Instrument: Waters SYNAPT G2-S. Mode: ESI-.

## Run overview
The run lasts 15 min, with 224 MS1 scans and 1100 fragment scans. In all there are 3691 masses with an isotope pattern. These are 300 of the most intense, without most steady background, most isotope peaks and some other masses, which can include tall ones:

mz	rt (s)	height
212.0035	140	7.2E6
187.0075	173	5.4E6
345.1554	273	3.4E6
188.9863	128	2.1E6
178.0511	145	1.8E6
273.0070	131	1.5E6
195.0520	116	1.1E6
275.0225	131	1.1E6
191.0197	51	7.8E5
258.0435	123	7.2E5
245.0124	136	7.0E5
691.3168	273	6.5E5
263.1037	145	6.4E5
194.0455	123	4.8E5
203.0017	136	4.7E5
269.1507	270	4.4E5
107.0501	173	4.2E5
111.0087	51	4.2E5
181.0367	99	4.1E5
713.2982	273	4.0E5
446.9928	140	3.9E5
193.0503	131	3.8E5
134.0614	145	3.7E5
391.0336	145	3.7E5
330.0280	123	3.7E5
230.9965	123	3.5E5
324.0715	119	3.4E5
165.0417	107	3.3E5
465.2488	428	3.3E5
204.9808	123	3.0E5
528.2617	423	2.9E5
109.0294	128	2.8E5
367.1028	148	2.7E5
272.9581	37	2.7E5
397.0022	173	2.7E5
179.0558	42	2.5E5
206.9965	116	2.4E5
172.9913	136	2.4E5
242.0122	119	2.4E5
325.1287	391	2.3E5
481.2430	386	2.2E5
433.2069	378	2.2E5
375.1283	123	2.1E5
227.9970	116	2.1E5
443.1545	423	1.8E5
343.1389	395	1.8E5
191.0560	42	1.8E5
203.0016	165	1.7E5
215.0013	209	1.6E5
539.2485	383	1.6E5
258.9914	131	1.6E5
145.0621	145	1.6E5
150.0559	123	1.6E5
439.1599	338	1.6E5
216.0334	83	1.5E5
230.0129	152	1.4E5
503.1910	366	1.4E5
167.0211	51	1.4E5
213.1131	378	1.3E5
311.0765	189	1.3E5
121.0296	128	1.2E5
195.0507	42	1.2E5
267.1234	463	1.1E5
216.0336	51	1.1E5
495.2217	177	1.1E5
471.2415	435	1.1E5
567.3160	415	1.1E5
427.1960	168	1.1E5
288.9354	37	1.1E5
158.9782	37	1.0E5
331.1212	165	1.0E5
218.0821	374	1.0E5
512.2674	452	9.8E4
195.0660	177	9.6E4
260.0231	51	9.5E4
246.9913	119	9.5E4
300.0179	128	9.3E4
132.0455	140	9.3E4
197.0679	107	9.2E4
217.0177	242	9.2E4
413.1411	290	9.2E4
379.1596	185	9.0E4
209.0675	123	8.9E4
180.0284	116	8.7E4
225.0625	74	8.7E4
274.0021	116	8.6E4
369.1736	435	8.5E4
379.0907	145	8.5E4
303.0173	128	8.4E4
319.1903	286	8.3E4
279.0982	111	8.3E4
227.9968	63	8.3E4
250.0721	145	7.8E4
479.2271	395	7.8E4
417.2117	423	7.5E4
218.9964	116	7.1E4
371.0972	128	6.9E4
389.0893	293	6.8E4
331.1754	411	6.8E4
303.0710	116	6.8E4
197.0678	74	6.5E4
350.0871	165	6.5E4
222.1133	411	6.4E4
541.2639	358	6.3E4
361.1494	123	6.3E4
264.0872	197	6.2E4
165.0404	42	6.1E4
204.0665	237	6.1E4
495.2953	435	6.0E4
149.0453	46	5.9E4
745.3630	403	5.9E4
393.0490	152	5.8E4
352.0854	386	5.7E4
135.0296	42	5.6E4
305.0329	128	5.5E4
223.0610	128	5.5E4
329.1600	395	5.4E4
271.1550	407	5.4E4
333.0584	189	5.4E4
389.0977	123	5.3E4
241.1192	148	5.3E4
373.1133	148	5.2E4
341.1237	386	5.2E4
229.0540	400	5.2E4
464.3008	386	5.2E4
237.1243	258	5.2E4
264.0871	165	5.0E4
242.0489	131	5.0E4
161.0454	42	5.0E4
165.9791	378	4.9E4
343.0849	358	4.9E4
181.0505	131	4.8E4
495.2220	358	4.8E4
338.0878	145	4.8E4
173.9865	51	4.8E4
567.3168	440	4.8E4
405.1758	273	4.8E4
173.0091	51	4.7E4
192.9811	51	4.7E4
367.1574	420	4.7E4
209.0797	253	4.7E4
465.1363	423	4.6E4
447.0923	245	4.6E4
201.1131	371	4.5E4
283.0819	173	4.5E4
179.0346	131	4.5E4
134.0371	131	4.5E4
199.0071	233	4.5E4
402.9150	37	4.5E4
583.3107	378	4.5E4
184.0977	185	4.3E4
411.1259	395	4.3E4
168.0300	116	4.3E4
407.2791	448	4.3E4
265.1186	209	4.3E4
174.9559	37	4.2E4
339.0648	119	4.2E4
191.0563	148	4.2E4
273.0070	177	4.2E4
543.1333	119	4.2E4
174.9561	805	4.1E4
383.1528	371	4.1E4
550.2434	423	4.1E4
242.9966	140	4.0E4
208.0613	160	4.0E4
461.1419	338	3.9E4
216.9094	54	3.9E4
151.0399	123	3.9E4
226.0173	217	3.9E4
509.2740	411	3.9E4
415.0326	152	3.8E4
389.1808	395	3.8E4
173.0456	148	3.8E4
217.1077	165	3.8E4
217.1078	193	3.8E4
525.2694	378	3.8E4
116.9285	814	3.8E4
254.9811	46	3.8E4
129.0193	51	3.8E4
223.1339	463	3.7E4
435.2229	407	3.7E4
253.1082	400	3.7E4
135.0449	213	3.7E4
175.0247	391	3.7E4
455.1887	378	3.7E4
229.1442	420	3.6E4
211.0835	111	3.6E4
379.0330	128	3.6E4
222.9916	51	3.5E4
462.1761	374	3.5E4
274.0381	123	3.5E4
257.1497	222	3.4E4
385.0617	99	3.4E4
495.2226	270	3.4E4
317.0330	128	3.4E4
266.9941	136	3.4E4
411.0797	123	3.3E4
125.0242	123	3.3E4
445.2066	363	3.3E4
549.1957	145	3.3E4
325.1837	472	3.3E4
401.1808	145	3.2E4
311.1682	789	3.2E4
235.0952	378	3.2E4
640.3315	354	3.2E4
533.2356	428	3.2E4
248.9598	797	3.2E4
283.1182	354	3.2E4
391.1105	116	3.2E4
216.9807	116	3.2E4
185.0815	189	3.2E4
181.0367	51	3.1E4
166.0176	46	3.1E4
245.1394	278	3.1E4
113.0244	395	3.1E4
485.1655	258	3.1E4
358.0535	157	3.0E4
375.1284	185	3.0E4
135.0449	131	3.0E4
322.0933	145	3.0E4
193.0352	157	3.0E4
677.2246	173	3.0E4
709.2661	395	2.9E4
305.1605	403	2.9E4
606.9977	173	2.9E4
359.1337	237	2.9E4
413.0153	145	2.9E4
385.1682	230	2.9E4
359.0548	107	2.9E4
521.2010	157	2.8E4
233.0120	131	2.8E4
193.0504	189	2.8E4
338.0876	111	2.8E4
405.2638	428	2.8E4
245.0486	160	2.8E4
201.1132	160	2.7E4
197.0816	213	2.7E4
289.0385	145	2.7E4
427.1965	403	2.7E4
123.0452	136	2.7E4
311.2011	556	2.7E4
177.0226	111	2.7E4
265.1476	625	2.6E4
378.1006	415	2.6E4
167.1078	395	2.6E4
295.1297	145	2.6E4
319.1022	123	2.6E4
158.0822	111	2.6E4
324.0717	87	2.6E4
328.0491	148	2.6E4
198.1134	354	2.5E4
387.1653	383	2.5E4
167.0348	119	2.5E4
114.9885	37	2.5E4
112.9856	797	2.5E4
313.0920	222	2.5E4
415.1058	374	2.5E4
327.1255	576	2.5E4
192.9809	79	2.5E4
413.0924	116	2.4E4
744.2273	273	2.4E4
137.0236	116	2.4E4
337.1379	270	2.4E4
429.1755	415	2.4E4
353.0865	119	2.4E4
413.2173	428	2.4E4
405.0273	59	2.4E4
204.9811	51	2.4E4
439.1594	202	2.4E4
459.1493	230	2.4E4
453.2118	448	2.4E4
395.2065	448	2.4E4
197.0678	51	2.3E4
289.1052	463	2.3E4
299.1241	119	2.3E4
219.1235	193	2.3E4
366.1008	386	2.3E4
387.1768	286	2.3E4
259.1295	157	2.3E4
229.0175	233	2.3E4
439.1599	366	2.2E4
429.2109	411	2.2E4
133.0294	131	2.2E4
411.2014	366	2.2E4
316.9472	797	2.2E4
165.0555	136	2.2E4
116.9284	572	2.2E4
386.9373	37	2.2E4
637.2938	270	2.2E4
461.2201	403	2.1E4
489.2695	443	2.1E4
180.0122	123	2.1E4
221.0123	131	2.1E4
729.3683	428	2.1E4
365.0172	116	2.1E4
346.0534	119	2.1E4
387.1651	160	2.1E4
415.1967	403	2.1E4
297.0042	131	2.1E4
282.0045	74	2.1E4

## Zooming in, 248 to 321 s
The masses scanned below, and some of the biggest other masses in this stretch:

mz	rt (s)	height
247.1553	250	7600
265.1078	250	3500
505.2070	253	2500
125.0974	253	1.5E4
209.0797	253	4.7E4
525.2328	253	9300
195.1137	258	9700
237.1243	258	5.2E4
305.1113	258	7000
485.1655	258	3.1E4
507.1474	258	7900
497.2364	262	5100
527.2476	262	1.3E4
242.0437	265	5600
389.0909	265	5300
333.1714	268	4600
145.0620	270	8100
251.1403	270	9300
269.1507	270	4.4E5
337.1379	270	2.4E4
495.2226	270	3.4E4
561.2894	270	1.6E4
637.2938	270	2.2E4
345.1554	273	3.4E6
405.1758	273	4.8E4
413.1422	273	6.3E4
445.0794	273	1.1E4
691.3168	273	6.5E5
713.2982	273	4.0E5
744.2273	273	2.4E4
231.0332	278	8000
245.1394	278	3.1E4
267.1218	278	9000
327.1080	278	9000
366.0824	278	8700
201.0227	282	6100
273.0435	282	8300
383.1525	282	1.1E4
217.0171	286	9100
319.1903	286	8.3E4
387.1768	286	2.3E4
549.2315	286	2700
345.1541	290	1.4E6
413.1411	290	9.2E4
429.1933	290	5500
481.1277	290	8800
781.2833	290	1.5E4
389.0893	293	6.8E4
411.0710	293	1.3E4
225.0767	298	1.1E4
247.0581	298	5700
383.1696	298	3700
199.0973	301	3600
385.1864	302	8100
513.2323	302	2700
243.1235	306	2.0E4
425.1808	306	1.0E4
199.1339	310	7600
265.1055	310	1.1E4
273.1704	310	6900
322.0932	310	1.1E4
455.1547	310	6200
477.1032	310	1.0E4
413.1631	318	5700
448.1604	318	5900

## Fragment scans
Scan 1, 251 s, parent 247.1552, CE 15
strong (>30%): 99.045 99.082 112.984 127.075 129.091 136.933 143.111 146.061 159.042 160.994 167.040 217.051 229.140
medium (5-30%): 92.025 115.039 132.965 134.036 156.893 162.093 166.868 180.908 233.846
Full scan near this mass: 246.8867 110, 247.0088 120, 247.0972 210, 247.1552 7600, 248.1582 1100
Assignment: Best ion formula, uncertain: C12H23O5-. Some main peaks are unassigned, so the spectrum may be mixed.

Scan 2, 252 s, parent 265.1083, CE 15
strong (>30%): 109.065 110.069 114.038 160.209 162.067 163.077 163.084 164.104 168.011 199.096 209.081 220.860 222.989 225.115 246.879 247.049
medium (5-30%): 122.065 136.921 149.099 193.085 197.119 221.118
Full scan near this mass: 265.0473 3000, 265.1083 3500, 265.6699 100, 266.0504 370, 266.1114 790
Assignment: Composition C14H17O5-; not identified further. This scan alone may not settle the call. Some main peaks are unassigned, so the spectrum may be mixed. The spectrum may be mixed.

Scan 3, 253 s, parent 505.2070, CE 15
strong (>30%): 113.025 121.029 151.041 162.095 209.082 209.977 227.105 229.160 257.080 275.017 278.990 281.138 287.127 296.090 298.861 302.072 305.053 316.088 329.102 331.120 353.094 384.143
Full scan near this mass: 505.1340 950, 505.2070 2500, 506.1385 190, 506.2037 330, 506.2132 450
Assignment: Ranked ion formulas (unconfirmed): C21H33N2O12-, score 0.12.

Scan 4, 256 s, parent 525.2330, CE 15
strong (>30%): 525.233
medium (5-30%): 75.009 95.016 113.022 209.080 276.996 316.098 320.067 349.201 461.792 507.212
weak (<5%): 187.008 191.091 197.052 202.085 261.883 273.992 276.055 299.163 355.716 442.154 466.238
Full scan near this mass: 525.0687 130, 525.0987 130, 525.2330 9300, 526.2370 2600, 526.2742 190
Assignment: Losses from the precursor: C6H8O6 to 349.201.

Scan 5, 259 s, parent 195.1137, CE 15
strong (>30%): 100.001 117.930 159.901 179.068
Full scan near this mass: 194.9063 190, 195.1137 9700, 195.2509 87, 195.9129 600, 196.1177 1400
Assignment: Best ion formula, uncertain: C10H15N2O2-. This scan alone may not settle the call. Some main peaks are unassigned, so the spectrum may be mixed.

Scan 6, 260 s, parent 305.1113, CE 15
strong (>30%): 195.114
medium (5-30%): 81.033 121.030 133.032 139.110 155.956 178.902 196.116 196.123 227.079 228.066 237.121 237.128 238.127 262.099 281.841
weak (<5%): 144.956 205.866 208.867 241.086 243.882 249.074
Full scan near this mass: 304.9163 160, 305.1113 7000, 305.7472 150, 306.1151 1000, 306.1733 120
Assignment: Best ion formula, uncertain: C13H18N2NaO5-. This ion alone may not settle the call. Estimated probability 0.71.
Annotated peaks:
  121.030 C7H5O2-
  195.114 C10H15N2O2-
  227.079 C11H12N2NaO2- (C2H6O3 lost)
  249.074 C11H14NaO5- (C2H4N2 lost)

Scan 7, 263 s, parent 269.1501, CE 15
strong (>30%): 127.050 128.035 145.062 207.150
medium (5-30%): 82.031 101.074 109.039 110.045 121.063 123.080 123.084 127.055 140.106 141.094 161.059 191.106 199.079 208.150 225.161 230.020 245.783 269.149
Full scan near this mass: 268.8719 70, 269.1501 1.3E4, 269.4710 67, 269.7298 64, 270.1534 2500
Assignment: Composition C13H21N2O4-; not identified further. Estimated probability 1.00. Class: Carboxylic acids and derivatives.
Annotated peaks:
  82.031 C4H4NO-
  110.045 C2H8NO4-
  121.063 C3H9N2O3-
  123.080 C8H11O-
  127.055 C10H7-
  128.035 C5H6NO3-
  145.062 C5H9N2O3-
  191.106 C12H15O2- (CH6N2O2 lost)
  207.150 C12H19N2O- (CH2O3 lost)
  225.161 C12H21N2O2- (CO2 lost)
  269.149 precursor

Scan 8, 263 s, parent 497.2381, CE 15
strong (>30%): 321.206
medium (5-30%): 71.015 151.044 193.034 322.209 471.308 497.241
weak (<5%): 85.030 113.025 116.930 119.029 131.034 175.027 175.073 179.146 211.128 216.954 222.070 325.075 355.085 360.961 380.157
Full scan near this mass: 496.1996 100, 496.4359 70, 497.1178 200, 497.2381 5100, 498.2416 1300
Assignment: Losses from the precursor: C6H8O6 to 321.206.

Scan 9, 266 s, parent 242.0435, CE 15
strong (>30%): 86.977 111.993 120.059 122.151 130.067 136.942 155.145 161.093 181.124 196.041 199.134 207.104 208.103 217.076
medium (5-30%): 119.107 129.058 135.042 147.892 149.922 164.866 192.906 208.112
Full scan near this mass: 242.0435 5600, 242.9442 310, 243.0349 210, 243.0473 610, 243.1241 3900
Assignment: Best ion formula, uncertain: C11H9NNaO4-. This ion alone may not settle the call. Some main peaks are unassigned, so the spectrum may be mixed.

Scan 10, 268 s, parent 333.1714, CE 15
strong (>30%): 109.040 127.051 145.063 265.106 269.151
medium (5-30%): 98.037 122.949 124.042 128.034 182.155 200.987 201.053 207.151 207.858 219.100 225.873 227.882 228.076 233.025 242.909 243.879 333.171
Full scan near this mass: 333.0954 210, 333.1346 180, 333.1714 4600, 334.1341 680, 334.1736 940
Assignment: No annotation.

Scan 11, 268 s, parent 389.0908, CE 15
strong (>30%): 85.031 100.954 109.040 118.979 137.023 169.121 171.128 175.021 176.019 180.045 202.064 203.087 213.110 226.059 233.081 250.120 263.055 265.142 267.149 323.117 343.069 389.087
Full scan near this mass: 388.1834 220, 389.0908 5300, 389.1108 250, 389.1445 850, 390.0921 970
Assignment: No confident match or formula.

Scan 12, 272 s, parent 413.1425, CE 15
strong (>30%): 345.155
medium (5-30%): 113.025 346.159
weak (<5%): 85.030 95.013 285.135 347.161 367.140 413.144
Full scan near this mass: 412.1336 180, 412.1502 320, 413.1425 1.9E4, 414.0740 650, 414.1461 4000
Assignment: Composition C17H26NaO10-; not identified further. This ion alone may not settle the call. Estimated probability 0.97.
Annotated peaks:
  85.030 C4H5O2-
  113.025 C5H5O3-
  413.144 precursor

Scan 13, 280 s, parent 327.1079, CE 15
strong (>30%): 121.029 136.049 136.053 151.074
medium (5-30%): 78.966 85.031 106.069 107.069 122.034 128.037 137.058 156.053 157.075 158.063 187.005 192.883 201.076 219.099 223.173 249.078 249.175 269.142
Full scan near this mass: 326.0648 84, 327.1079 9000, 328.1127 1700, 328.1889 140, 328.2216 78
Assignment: Best ion formula, uncertain: C15H19O8-. This scan alone may not settle the call. Some main peaks are unassigned, so the spectrum may be mixed.

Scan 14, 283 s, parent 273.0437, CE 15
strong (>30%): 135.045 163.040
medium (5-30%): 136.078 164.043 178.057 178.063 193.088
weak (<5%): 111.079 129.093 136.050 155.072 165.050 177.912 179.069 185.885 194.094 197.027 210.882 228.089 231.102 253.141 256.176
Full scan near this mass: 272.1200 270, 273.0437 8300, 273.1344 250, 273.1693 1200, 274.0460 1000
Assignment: Likely formula C11H14O6S ([M-H]-, ion C11H13O6S-). Estimated probability 0.94. Class: Organic sulfuric acids and derivatives.
Annotated peaks:
  135.045 C8H7O2-
  163.040 C9H7O3-
  193.088 C11H13O3- (SO3 lost)

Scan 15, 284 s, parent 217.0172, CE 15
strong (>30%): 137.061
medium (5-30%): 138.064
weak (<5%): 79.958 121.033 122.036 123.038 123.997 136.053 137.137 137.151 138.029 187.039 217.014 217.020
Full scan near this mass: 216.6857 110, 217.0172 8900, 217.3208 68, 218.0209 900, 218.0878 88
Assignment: Likely formula C8H10O5S ([M-H]-, ion C8H9O5S-). Estimated probability 0.85. Class: Organic sulfuric acids and derivatives.
Structure candidates for C8H10O5S [M-H]-, most likely first:
  2-methoxy-4-methylphenol sulfate, COc1cc(C)ccc1OS(=O)(=O)O, p=0.39
  none of these, p=0.61
Annotated peaks:
  137.061 C8H9O2- (SO3 lost)
  217.020 precursor

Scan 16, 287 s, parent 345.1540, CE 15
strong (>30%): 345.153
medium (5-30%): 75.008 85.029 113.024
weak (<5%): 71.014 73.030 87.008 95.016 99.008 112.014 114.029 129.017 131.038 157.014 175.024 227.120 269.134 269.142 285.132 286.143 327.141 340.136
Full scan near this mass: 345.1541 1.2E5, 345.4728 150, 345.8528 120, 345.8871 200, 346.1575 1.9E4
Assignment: Composition C16H25O8-; not identified further. Estimated probability 1.00.
Annotated peaks:
  71.014 C3H3O2-
  73.030 C3H5O2-
  75.008 C2H3O3-
  85.029 C4H5O2-
  87.008 C3H3O3-
  99.008 C4H3O3-
  113.024 C5H5O3-
  157.014 C6H5O5-
  175.024 C6H7O6-
  269.142 C14H21O5- (C2H4O3 lost)
  285.132 C14H21O6- (C2H4O2 lost)
  345.153 precursor

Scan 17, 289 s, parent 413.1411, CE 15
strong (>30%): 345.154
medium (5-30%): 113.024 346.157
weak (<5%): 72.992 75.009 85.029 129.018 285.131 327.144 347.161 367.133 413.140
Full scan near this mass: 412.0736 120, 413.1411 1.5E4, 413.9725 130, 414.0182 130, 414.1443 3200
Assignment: Composition C17H26NaO10-; not identified further. This ion alone may not settle the call. Estimated probability 0.94.
Annotated peaks:
  85.029 C4H5O2-
  113.024 C5H5O3-
  413.140 precursor

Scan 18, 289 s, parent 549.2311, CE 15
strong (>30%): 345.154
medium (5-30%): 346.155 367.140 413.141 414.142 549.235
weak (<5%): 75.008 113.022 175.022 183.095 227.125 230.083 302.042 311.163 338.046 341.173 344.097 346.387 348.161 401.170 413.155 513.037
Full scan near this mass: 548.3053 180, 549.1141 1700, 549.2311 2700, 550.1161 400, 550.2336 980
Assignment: Unknown. The spectrum may be mixed.

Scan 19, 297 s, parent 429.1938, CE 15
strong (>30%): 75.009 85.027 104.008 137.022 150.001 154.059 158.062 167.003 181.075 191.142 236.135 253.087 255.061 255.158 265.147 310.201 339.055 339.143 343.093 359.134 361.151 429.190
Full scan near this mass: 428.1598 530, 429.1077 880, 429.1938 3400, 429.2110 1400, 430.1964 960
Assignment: No annotation. The spectrum may be mixed.

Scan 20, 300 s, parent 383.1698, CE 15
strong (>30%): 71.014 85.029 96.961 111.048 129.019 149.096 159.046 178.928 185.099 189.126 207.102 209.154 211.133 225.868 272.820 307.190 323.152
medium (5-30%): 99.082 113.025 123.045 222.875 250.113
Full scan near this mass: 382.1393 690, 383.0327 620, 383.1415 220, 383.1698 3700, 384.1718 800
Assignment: Best ion formula, uncertain: C19H27O8-. This scan alone may not settle the call. Estimated probability 0.83.
Annotated peaks:
  71.014 C3H3O2-
  85.029 C4H5O2-
  99.082 C6H11O-
  113.025 C5H5O3-
  123.045 C7H7O2-
  129.019 C5H5O4-
  149.096 C10H13O-
  159.046 C10H7O2-
  185.099 C13H13O-
  207.102 C12H15O3-
  209.154 C13H21O2-
  211.133 C12H19O3-
  323.152 C17H23O6- (C2H4O2 lost)

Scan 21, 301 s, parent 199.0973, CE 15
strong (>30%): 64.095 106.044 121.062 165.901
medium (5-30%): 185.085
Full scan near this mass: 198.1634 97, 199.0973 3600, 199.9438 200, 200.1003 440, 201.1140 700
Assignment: Best ion formula, uncertain: C10H15O4-. Some main peaks are unassigned, so the spectrum may be mixed.

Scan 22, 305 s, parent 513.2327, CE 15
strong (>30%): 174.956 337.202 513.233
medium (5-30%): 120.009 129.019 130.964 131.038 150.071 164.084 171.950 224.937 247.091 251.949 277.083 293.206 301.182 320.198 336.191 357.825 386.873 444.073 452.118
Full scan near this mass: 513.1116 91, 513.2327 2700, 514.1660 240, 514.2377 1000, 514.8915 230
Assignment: Losses from the precursor: C6H8O6 to 337.202.

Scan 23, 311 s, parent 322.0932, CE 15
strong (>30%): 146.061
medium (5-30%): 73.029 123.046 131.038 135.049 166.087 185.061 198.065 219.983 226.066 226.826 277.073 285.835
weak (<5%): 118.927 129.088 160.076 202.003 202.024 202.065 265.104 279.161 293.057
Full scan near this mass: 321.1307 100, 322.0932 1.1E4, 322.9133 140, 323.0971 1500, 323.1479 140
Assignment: Best ion formula, uncertain: C15H16NO7-. Estimated probability 0.54.
Annotated peaks:
  73.029 C3H5O2-
  123.046 C7H7O2-
  146.061 C9H8NO-
  166.087 C9H12NO2-
  185.061 C12H9O2-
  277.073 C14H13O6- (CH3NO lost)

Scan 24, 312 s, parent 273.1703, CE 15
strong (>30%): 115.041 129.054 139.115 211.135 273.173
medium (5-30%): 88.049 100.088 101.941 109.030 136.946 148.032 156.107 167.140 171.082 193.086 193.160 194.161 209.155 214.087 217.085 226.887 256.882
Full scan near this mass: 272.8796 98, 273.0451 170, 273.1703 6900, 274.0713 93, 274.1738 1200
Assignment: Best ion formula, uncertain: C14H25O5-. This scan alone may not settle the call.

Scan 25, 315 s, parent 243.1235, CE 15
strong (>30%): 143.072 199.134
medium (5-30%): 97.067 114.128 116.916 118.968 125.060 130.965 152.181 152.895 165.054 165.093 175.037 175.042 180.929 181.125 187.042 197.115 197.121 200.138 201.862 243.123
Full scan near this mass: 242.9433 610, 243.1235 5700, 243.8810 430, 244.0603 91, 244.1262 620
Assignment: Composition C12H19O5-; not identified further. Estimated probability 0.96.
Annotated peaks:
  97.067 C6H9O-
  125.060 C7H9O2-
  143.072 C7H11O3-
  165.093 C10H13O2- (C2H6O3 lost)
  181.125 C11H17O2- (CH2O3 lost)
  199.134 C11H19O3- (CO2 lost)
  243.123 precursor

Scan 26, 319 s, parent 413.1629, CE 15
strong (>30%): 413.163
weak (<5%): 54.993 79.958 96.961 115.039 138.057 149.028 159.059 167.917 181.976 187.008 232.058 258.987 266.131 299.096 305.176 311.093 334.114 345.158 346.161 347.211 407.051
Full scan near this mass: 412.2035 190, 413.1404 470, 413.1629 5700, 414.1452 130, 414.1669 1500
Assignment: Best ion formula, uncertain: C20H29O7S-. This scan alone may not settle the call.

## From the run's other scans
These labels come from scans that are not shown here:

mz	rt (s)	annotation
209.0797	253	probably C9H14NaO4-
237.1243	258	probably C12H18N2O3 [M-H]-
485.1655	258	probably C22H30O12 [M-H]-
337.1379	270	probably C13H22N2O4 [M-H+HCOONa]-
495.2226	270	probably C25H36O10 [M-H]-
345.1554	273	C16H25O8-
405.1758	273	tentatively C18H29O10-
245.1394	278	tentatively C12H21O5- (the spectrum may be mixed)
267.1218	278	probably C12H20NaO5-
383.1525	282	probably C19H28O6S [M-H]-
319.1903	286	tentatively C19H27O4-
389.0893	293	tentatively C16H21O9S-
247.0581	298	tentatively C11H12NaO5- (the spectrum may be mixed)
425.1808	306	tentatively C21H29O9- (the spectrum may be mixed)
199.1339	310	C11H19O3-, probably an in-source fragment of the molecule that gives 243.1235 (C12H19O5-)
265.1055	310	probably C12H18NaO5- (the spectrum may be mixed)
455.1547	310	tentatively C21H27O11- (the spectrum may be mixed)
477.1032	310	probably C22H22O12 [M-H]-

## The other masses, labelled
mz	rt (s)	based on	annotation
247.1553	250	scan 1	tentatively C12H23O5- (the spectrum may be mixed)
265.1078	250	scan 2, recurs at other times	probably C14H17O5- (the spectrum may be mixed) (perhaps background, or a peak's tail)
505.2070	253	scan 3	unknown
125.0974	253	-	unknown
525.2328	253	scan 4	unknown
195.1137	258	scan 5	tentatively C10H15N2O2- (the spectrum may be mixed)
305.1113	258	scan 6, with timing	probably [M-H+HCOONa]- of the molecule that gives 237.1243 (C12H18N2O3)
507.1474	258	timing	probably [M+Na-2H]- of the molecule that gives 485.1655 (C22H30O12)
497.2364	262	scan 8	unknown
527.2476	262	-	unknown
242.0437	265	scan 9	tentatively C11H9NNaO4- (the spectrum may be mixed)
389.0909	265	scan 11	unknown
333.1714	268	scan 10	unknown
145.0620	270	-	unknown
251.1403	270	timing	probably [M-H-H2O]- of the molecule that gives 337.1379 (C13H22N2O4)
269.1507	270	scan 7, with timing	probably [M-H]- of the molecule that gives 337.1379 (C13H22N2O4)
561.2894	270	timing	probably [2M+Na-2H]- of the molecule that gives 337.1379 (C13H22N2O4)
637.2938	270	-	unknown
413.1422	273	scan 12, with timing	probably [M-H+HCOONa]- of the molecule that gives 345.1554 (C16H26O8)
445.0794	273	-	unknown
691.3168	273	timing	probably [2M-H]- of the molecule that gives 345.1554 (C16H26O8)
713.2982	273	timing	probably [2M+Na-2H]- of the molecule that gives 345.1554 (C16H26O8)
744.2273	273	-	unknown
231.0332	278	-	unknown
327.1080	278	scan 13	tentatively C15H19O8- (the spectrum may be mixed)
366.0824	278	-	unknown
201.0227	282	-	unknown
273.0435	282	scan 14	probably C11H14O6S [M-H]-
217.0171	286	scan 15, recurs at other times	probably C8H10O5S [M-H]- (perhaps background, or a peak's tail)
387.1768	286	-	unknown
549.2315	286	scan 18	unknown
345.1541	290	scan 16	C16H25O8-
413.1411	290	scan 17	probably C17H26NaO10-
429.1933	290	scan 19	unknown
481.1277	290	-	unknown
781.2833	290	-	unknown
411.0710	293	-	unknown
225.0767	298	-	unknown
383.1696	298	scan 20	tentatively C19H27O8-
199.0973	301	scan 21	tentatively C10H15O4- (the spectrum may be mixed)
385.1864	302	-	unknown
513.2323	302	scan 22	unknown
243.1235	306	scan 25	C12H19O5-
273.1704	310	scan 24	tentatively C14H25O5-
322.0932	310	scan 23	tentatively C15H16NO7-
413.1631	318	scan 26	tentatively C20H29O7S-
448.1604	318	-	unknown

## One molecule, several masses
- At 258 s, 2 masses probably come from one molecule, C12H18N2O3: 237.1243 [M-H]- and 305.1113 [M-H+HCOONa]-.
- At 258 s, 2 masses probably come from one molecule, C22H30O12: 485.1655 [M-H]- and 507.1474 [M+Na-2H]-.
- At 270 s, 4 masses probably come from one molecule, C13H22N2O4: 337.1379 [M-H+HCOONa]-, 269.1507 [M-H]-, 251.1403 [M-H-H2O]- and 561.2894 [2M+Na-2H]-.
- At 273 s, 4 masses probably come from one molecule, C16H26O8: 345.1554 [M-H]-, 413.1422 [M-H+HCOONa]-, 691.3168 [2M-H]- and 713.2982 [2M+Na-2H]-.